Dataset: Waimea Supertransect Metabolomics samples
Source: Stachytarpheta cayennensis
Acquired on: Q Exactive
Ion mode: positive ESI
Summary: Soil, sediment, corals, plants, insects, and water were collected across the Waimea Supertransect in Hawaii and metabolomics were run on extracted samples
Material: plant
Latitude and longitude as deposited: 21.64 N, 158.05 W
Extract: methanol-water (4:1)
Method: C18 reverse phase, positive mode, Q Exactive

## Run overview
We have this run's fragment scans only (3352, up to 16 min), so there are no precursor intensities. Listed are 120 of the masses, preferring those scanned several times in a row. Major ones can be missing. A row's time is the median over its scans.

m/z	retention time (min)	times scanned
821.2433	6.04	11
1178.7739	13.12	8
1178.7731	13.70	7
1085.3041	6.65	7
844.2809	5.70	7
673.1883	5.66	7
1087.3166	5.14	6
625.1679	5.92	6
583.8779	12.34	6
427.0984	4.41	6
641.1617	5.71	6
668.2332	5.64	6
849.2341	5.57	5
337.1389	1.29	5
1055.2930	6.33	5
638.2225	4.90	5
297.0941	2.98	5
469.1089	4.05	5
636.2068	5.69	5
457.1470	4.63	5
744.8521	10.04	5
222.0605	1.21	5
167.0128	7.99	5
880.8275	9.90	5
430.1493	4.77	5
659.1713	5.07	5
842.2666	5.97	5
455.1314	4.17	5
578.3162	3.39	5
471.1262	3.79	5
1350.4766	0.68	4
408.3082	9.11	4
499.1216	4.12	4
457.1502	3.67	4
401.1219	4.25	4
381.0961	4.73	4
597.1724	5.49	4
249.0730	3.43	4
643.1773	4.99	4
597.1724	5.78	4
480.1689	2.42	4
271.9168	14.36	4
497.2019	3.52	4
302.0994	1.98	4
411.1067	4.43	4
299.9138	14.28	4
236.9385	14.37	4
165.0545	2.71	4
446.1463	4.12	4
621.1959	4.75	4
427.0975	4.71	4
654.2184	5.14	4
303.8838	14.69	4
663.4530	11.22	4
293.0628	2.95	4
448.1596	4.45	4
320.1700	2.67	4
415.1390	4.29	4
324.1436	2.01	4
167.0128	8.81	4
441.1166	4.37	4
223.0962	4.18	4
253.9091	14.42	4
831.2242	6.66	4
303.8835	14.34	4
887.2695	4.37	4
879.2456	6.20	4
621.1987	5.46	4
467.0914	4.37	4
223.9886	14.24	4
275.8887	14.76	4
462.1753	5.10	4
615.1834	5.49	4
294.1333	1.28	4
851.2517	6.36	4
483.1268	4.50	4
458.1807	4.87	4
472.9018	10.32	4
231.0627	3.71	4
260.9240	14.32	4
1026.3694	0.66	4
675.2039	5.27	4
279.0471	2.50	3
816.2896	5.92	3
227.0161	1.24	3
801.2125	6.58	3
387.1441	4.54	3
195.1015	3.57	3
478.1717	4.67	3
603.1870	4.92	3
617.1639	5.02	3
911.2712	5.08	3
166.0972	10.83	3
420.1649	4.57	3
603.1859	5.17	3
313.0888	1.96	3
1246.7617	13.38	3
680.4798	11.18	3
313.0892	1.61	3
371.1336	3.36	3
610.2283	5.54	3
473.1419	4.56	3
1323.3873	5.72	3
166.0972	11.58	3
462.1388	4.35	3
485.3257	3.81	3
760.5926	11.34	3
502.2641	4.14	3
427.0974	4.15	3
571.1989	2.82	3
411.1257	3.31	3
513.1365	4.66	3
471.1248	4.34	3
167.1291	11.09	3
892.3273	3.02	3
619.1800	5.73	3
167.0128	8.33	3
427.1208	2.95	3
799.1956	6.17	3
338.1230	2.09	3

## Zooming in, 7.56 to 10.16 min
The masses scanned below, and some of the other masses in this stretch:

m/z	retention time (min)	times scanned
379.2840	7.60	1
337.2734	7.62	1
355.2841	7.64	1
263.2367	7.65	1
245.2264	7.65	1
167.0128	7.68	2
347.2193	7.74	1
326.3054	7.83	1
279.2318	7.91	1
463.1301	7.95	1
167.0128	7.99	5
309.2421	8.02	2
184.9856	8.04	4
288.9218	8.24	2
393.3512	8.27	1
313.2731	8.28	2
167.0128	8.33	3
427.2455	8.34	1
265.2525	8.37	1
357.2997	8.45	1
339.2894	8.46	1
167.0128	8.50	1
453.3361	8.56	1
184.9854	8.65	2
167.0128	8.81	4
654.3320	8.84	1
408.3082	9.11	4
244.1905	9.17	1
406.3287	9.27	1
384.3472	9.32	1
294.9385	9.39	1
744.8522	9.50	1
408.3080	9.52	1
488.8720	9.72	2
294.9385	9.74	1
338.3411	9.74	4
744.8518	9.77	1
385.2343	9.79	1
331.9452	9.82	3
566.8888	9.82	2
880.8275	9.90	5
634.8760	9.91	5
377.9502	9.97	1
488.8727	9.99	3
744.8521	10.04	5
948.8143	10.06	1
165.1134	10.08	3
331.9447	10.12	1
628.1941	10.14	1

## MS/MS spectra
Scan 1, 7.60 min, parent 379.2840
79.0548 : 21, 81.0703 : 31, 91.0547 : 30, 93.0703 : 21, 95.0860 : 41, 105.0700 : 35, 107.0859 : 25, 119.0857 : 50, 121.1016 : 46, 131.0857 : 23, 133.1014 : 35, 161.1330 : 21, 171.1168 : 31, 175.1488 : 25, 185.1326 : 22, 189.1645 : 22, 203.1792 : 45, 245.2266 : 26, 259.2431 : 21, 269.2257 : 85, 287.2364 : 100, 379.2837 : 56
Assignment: Ion formula C23H39O4+; adduct and structure open. Likely class: Glycerolipids.
Fragment ions:
379.2837 precursor
259.2431 C19H31+ (loss of C4H8O4)
245.2266 C18H29+ (loss of C5H10O4)
203.1792 C15H23+ (loss of C8H16O4)
189.1645 C14H21+ (loss of C9H18O4)
185.1326 C14H17+
175.1488 C13H19+
171.1168 C13H15+
161.1330 C12H17+
133.1014 C10H13+
131.0857 C10H11+
121.1016 C9H13+
119.0857 C9H11+
107.0859 C8H11+
105.0700 C8H9+
95.0860 C7H11+
93.0703 C7H9+
91.0547 C7H7+
81.0703 C6H9+
79.0548 C6H7+

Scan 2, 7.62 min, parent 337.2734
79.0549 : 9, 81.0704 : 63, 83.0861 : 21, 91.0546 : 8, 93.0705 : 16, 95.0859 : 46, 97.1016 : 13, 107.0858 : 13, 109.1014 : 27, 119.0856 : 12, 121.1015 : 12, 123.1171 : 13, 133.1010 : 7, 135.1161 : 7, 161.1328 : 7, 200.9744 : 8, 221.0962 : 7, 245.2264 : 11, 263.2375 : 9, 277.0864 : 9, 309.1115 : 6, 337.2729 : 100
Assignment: Likely formula C21H38O4 ([M+H-H2O]+, ion C21H37O3+).
Fragment ions:
337.2729 precursor
263.2375 C18H31O+ (loss of C3H6O2)
245.2264 C18H29+ (loss of C3H8O3)
161.1328 C12H17+ (loss of C9H20O3)
133.1010 C10H13+
123.1171 C9H15+
121.1015 C9H13+
119.0856 C9H11+
109.1014 C8H13+
107.0858 C8H11+
97.1016 C7H13+
95.0859 C7H11+
93.0705 C7H9+
91.0546 C7H7+
83.0861 C6H11+
81.0704 C6H9+
79.0549 C6H7+

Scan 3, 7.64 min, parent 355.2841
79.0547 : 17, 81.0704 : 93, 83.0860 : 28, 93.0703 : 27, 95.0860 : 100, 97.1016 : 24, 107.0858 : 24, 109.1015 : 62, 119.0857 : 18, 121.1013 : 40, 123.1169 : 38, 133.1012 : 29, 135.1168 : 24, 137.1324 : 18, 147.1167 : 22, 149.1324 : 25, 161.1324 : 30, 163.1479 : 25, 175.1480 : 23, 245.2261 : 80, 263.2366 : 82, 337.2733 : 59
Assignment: Comes out with scan 2, and together they fit one molecule, C21H38O4, as [M+H-H2O]+ there and [M+H]+ here. So this ion is probably C21H39O4+.
Fragment ions:
337.2733 C21H37O3+ (loss of H2O)
263.2366 C18H31O+ (loss of C3H8O3)
245.2261 C18H29+
175.1480 C13H19+
163.1479 C12H19+ (loss of C9H20O4)
161.1324 C12H17+
149.1324 C11H17+
147.1167 C11H15+
137.1324 C10H17+
135.1168 C10H15+
133.1012 C10H13+
123.1169 C9H15+
121.1013 C9H13+
119.0857 C9H11+
109.1015 C8H13+
107.0858 C8H11+
97.1016 C7H13+
95.0860 C7H11+
93.0703 C7H9+
83.0860 C6H11+
81.0704 C6H9+
79.0547 C6H7+

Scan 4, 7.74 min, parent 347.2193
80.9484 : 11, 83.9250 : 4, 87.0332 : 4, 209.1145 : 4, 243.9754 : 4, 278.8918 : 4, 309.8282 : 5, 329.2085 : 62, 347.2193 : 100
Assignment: Formula candidates: C19H32NaO4+ 0.24.

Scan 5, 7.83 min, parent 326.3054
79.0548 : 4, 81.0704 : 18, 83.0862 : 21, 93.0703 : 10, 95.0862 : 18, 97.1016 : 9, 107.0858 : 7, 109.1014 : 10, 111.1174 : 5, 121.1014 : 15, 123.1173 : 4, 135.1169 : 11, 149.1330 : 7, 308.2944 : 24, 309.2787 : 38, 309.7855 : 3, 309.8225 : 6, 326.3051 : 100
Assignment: Tentatively the lipid NAE 18:1 (C20H39NO2, [M+H]+).
Fragment ions:
326.3051 precursor
309.2787 C20H37O2+ (loss of NH3)
308.2944 C20H38NO+ (loss of H2O)
149.1330 C11H17+
135.1169 C10H15+
123.1173 C9H15+
121.1014 C9H13+
111.1174 C8H15+
109.1014 C8H13+
107.0858 C8H11+
97.1016 C7H13+
95.0862 C7H11+
93.0703 C7H9+
83.0862 C6H11+
81.0704 C6H9+
79.0548 C6H7+

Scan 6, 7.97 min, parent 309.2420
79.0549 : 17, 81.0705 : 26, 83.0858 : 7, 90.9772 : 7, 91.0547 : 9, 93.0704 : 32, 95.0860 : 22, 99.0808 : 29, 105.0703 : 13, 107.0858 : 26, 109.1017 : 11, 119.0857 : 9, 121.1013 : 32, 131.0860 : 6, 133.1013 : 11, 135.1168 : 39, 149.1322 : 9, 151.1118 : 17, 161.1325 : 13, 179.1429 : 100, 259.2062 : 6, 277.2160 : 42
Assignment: Tentatively the lipid FA 18:3;O methyl ester (C19H32O3, [M+H]+).
Fragment ions:
277.2160 C18H29O2+ (loss of CH4O)
259.2062 C18H27O+
179.1429 C12H19O+ (loss of C7H14O2)
161.1325 C12H17+ (loss of C7H16O3)
151.1118 C10H15O+ (loss of C9H18O2)
149.1322 C11H17+ (loss of C8H16O3)
135.1168 C10H15+ (loss of C9H18O3)
133.1013 C10H13+ (loss of C9H20O3)
131.0860 C10H11+
121.1013 C9H13+ (loss of C10H20O3)
119.0857 C9H11+ (loss of C10H22O3)
109.1017 C8H13+
107.0858 C8H11+
105.0703 C8H9+
99.0808 C6H11O+
95.0860 C7H11+
93.0704 C7H9+
91.0547 C7H7+
83.0858 C6H11+
81.0705 C6H9+
79.0549 C6H7+

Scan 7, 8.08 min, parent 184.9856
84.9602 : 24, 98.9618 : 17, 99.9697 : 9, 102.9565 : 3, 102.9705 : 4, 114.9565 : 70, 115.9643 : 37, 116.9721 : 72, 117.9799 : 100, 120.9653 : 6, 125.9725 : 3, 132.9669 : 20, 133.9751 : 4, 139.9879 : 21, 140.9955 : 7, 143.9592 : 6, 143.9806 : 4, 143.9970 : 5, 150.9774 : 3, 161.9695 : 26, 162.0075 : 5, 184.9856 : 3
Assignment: Likely inorganic or metal-containing ion.

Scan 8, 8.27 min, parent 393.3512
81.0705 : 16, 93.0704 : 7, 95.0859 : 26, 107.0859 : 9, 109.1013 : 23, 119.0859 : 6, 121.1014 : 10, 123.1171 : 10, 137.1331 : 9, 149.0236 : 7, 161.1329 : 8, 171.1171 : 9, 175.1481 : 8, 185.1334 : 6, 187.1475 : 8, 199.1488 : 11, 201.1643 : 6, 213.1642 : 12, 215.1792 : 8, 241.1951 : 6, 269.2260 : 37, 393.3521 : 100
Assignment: Best ion formula, uncertain: C29H45+.
Fragment ions:
393.3521 precursor
269.2260 C20H29+ (loss of C9H16)
241.1951 C18H25+ (loss of C11H20)
215.1792 C16H23+ (loss of C13H22)
213.1642 C16H21+ (loss of C13H24)
201.1643 C15H21+ (loss of C14H24)
199.1488 C15H19+ (loss of C14H26)
187.1475 C14H19+
185.1334 C14H17+
175.1481 C13H19+
171.1171 C13H15+
161.1329 C12H17+
137.1331 C10H17+
123.1171 C9H15+
121.1014 C9H13+
119.0859 C9H11+
109.1013 C8H13+
107.0859 C8H11+
95.0859 C7H11+
93.0704 C7H9+
81.0705 C6H9+

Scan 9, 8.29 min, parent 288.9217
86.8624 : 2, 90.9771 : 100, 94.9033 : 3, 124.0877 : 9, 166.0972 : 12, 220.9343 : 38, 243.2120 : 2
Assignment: Likely inorganic or metal-containing ion.

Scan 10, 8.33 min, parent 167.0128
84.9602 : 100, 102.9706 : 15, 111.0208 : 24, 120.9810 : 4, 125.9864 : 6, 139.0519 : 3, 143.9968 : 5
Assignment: Likely inorganic or metal-containing ion.

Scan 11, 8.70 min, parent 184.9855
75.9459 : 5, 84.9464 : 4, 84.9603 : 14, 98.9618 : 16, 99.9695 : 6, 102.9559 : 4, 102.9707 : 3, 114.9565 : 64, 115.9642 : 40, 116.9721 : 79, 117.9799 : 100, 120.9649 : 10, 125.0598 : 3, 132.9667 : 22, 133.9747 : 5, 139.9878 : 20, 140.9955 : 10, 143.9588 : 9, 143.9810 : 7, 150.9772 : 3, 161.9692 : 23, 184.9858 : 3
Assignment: Likely inorganic or metal-containing ion.

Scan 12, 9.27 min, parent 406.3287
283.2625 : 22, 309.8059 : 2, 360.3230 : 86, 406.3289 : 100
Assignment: Likely formula C23H45NO3 ([M+Na]+, ion C23H45NNaO3+).

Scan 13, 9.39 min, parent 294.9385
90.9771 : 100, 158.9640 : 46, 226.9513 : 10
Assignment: Likely salt cluster ion.

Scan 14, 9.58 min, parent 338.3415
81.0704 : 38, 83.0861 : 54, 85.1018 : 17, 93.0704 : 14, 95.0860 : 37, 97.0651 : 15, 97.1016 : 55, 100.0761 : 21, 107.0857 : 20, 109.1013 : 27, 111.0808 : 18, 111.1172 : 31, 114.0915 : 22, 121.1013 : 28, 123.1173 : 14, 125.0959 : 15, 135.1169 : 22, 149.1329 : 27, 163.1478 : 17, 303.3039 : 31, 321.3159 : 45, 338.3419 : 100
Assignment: Likely formula C22H43NO ([M+H]+, ion C22H44NO+). Likely class: Fatty Acyls.
Fragment ions:
338.3419 precursor
321.3159 C22H41O+ (loss of NH3)
163.1478 C12H19+
149.1329 C11H17+
135.1169 C10H15+
125.0959 C8H13O+
123.1173 C9H15+
121.1013 C9H13+
114.0915 C6H12NO+
111.1172 C8H15+
111.0808 C7H11O+
109.1013 C8H13+
107.0857 C8H11+
100.0761 C5H10NO+
97.1016 C7H13+
97.0651 C6H9O+
95.0860 C7H11+
93.0704 C7H9+
85.1018 C6H13+
83.0861 C6H11+
81.0704 C6H9+

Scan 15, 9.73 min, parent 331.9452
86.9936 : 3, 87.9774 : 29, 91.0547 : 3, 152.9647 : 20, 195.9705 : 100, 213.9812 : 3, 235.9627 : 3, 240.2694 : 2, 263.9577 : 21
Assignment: Likely inorganic or metal-containing ion.

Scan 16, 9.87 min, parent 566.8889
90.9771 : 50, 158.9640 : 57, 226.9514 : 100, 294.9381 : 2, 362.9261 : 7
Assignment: Likely salt cluster ion.

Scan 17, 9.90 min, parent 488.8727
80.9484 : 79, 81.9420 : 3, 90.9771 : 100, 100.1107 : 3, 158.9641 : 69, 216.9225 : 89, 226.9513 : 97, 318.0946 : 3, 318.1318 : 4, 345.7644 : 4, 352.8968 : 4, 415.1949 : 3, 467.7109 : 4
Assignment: Likely inorganic or metal-containing ion.

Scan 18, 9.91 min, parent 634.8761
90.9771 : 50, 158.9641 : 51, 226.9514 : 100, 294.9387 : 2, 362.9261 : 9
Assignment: Likely salt cluster ion.

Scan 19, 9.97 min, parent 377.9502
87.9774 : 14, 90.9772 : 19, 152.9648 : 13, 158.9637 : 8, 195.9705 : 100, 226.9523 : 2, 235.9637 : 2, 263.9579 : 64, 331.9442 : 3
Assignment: Likely inorganic or metal-containing ion.

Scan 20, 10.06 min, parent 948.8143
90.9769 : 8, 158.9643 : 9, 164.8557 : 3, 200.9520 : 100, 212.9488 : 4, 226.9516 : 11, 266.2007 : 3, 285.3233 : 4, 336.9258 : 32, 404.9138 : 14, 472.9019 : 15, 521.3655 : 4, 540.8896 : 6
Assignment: Likely salt cluster ion: C12H14N2O28Na12K+.

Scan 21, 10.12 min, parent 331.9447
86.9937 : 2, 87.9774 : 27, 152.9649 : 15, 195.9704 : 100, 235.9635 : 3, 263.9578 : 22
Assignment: Likely inorganic or metal-containing ion.

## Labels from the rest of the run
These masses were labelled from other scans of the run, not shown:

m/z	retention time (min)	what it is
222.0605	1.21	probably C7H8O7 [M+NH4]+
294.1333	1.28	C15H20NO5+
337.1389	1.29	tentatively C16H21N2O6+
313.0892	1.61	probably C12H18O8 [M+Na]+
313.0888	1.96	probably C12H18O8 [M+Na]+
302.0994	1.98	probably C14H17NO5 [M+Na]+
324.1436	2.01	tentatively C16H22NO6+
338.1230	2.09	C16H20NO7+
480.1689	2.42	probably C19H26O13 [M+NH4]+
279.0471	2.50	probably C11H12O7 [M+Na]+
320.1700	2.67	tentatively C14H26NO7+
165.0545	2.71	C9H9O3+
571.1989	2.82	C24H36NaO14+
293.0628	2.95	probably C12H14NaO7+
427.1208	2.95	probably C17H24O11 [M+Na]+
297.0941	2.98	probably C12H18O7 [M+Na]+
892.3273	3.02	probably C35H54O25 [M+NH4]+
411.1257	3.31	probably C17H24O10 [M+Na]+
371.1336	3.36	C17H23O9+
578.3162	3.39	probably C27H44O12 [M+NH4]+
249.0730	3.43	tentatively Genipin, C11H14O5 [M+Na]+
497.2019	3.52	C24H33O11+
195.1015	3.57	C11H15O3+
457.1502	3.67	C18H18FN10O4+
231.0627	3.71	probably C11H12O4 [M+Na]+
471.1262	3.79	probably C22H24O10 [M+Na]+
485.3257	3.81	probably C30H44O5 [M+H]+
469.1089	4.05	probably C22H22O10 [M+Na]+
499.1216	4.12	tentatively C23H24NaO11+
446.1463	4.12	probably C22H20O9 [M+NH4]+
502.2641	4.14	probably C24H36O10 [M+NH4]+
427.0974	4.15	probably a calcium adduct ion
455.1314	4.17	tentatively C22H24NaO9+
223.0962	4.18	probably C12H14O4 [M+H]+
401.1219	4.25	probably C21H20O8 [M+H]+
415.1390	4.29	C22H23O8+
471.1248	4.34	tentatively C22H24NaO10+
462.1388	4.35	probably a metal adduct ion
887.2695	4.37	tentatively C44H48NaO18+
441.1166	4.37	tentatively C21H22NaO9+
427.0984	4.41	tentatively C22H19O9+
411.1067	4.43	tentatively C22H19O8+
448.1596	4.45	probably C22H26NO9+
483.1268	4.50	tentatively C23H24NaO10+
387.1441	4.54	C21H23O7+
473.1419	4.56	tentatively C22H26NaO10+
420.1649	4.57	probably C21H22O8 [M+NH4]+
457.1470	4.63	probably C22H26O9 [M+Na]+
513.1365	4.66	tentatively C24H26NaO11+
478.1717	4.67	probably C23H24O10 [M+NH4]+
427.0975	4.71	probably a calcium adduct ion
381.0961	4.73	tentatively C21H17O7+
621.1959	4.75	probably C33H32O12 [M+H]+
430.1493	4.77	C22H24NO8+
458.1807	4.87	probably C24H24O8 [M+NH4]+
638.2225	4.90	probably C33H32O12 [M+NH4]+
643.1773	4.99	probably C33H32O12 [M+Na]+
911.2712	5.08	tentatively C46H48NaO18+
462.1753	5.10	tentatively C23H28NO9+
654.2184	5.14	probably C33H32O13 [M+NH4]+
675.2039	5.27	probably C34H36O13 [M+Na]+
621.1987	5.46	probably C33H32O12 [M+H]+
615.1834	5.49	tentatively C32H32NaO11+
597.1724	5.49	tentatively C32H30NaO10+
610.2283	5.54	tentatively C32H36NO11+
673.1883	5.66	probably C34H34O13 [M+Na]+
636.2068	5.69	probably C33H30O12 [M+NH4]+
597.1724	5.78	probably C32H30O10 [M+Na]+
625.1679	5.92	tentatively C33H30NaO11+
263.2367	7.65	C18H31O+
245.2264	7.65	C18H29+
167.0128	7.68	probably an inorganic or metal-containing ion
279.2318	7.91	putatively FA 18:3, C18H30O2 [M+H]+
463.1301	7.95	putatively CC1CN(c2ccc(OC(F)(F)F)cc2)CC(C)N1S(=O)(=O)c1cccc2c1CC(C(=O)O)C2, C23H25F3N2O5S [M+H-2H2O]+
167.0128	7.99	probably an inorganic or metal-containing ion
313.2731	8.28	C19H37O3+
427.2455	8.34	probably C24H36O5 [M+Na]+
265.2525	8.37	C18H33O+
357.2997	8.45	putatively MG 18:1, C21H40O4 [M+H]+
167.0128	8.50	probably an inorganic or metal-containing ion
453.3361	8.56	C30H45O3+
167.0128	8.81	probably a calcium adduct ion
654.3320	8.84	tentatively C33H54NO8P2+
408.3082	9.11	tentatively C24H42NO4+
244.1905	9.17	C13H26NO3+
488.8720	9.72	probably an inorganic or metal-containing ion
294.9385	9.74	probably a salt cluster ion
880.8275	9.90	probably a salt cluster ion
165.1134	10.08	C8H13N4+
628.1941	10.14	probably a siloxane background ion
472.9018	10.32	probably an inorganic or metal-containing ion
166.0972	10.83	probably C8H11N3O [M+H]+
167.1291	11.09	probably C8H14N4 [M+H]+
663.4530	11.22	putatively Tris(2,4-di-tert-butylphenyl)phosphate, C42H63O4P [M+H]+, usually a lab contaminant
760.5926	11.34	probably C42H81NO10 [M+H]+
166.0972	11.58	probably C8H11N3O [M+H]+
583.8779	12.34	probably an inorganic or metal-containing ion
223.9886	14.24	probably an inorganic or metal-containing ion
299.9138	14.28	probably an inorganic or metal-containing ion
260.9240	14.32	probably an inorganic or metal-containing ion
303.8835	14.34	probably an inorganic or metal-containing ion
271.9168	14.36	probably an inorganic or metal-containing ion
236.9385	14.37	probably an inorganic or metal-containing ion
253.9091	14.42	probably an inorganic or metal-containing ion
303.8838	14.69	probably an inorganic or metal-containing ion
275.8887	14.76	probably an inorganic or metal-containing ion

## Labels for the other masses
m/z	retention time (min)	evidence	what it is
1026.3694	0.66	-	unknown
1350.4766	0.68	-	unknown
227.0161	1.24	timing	probably [M+Na]+ of the molecule that gives 222.0605 (C7H8O7)
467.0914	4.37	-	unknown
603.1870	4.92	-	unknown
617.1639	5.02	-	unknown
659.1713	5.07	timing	probably [M+Na]+ of the molecule that gives 654.2184 (C33H32O13)
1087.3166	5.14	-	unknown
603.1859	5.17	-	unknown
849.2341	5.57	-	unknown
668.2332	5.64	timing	probably [M+NH4]+ of the molecule that gives 673.1883 (C34H34O13)
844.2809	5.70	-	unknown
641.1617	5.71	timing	probably [M+Na]+ of the molecule that gives 636.2068 (C33H30O12)
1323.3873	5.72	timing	probably [2M+Na]+ of the molecule that gives 673.1883 (C34H34O13)
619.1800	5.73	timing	probably [M+H]+ of the molecule that gives 636.2068 (C33H30O12)
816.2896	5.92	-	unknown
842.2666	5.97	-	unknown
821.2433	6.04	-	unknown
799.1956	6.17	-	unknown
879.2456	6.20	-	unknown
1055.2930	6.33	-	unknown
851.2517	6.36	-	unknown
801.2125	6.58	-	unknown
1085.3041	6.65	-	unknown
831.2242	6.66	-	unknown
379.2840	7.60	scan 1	C23H39O4+
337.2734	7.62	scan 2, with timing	probably [M+H-H2O]+ of the molecule that gives 355.2841 (C21H38O4)
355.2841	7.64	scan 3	probably C21H38O4 [M+H]+
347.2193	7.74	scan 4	unknown
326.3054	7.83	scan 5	tentatively NAE 18:1, C20H39NO2 [M+H]+
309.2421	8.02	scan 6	tentatively FA 18:3;O methyl ester, C19H32O3 [M+H]+
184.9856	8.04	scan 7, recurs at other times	probably an inorganic or metal-containing ion (perhaps background, or a peak's tail)
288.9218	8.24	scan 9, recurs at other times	probably an inorganic or metal-containing ion (perhaps background, or a peak's tail)
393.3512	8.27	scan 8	tentatively C29H45+
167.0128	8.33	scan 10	probably an inorganic or metal-containing ion
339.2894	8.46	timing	probably [M+H-H2O]+ of the molecule that gives 357.2997 (putatively MG 18:1)
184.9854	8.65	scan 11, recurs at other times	probably an inorganic or metal-containing ion (perhaps background, or a peak's tail)
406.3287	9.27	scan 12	probably C23H45NO3 [M+Na]+
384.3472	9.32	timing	probably [M+H]+ of the molecule that gives 406.3287 (C23H45NO3)
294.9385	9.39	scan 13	probably a salt cluster ion
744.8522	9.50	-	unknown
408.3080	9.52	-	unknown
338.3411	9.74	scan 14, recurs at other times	probably C22H43NO [M+H]+ (perhaps background, or a peak's tail)
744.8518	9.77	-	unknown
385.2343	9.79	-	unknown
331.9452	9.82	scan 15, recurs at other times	probably an inorganic or metal-containing ion (perhaps background, or a peak's tail)
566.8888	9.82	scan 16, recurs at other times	probably a salt cluster ion (perhaps background, or a peak's tail)
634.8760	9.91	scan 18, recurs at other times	probably a salt cluster ion (perhaps background, or a peak's tail)
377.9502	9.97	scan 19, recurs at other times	probably an inorganic or metal-containing ion (perhaps background, or a peak's tail)
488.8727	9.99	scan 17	probably an inorganic or metal-containing ion
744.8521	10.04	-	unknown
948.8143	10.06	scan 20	probably a salt cluster ion
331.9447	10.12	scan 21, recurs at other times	probably an inorganic or metal-containing ion (perhaps background, or a peak's tail)
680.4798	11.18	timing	probably [M+NH4]+ of the molecule that gives 663.4530 (putatively Tris(2,4-di-tert-butylphenyl)phosphate), usually a lab contaminant
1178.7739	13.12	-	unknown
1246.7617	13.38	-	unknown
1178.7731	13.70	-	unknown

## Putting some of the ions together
- At 1.21 min, 2 masses probably come from one molecule, C7H8O7: 222.0605 [M+NH4]+ and 227.0161 [M+Na]+.
- At 5.14 min, 2 masses probably come from one molecule, C33H32O13: 654.2184 [M+NH4]+ and 659.1713 [M+Na]+.
- At 5.66 min, 3 masses probably come from one molecule, C34H34O13: 673.1883 [M+Na]+, 668.2332 [M+NH4]+ and 1323.3873 [2M+Na]+.
- At 5.69 min, 3 masses probably come from one molecule, C33H30O12: 636.2068 [M+NH4]+, 619.1800 [M+H]+ and 641.1617 [M+Na]+.
- At 7.64 min, 2 masses probably come from one molecule, C21H38O4: 355.2841 [M+H]+ and 337.2734 [M+H-H2O]+.
- At 8.45 min, 2 masses probably come from one molecule, putatively MG 18:1 (C21H40O4): 357.2997 [M+H]+ and 339.2894 [M+H-H2O]+.
- At 9.27 min, 2 masses probably come from one molecule, C23H45NO3: 406.3287 [M+Na]+ and 384.3472 [M+H]+.
- At 11.22 min, 2 masses probably come from one molecule, putatively Tris(2,4-di-tert-butylphenyl)phosphate (C42H63O4P), usually a lab contaminant: 663.4530 [M+H]+ and 680.4798 [M+NH4]+.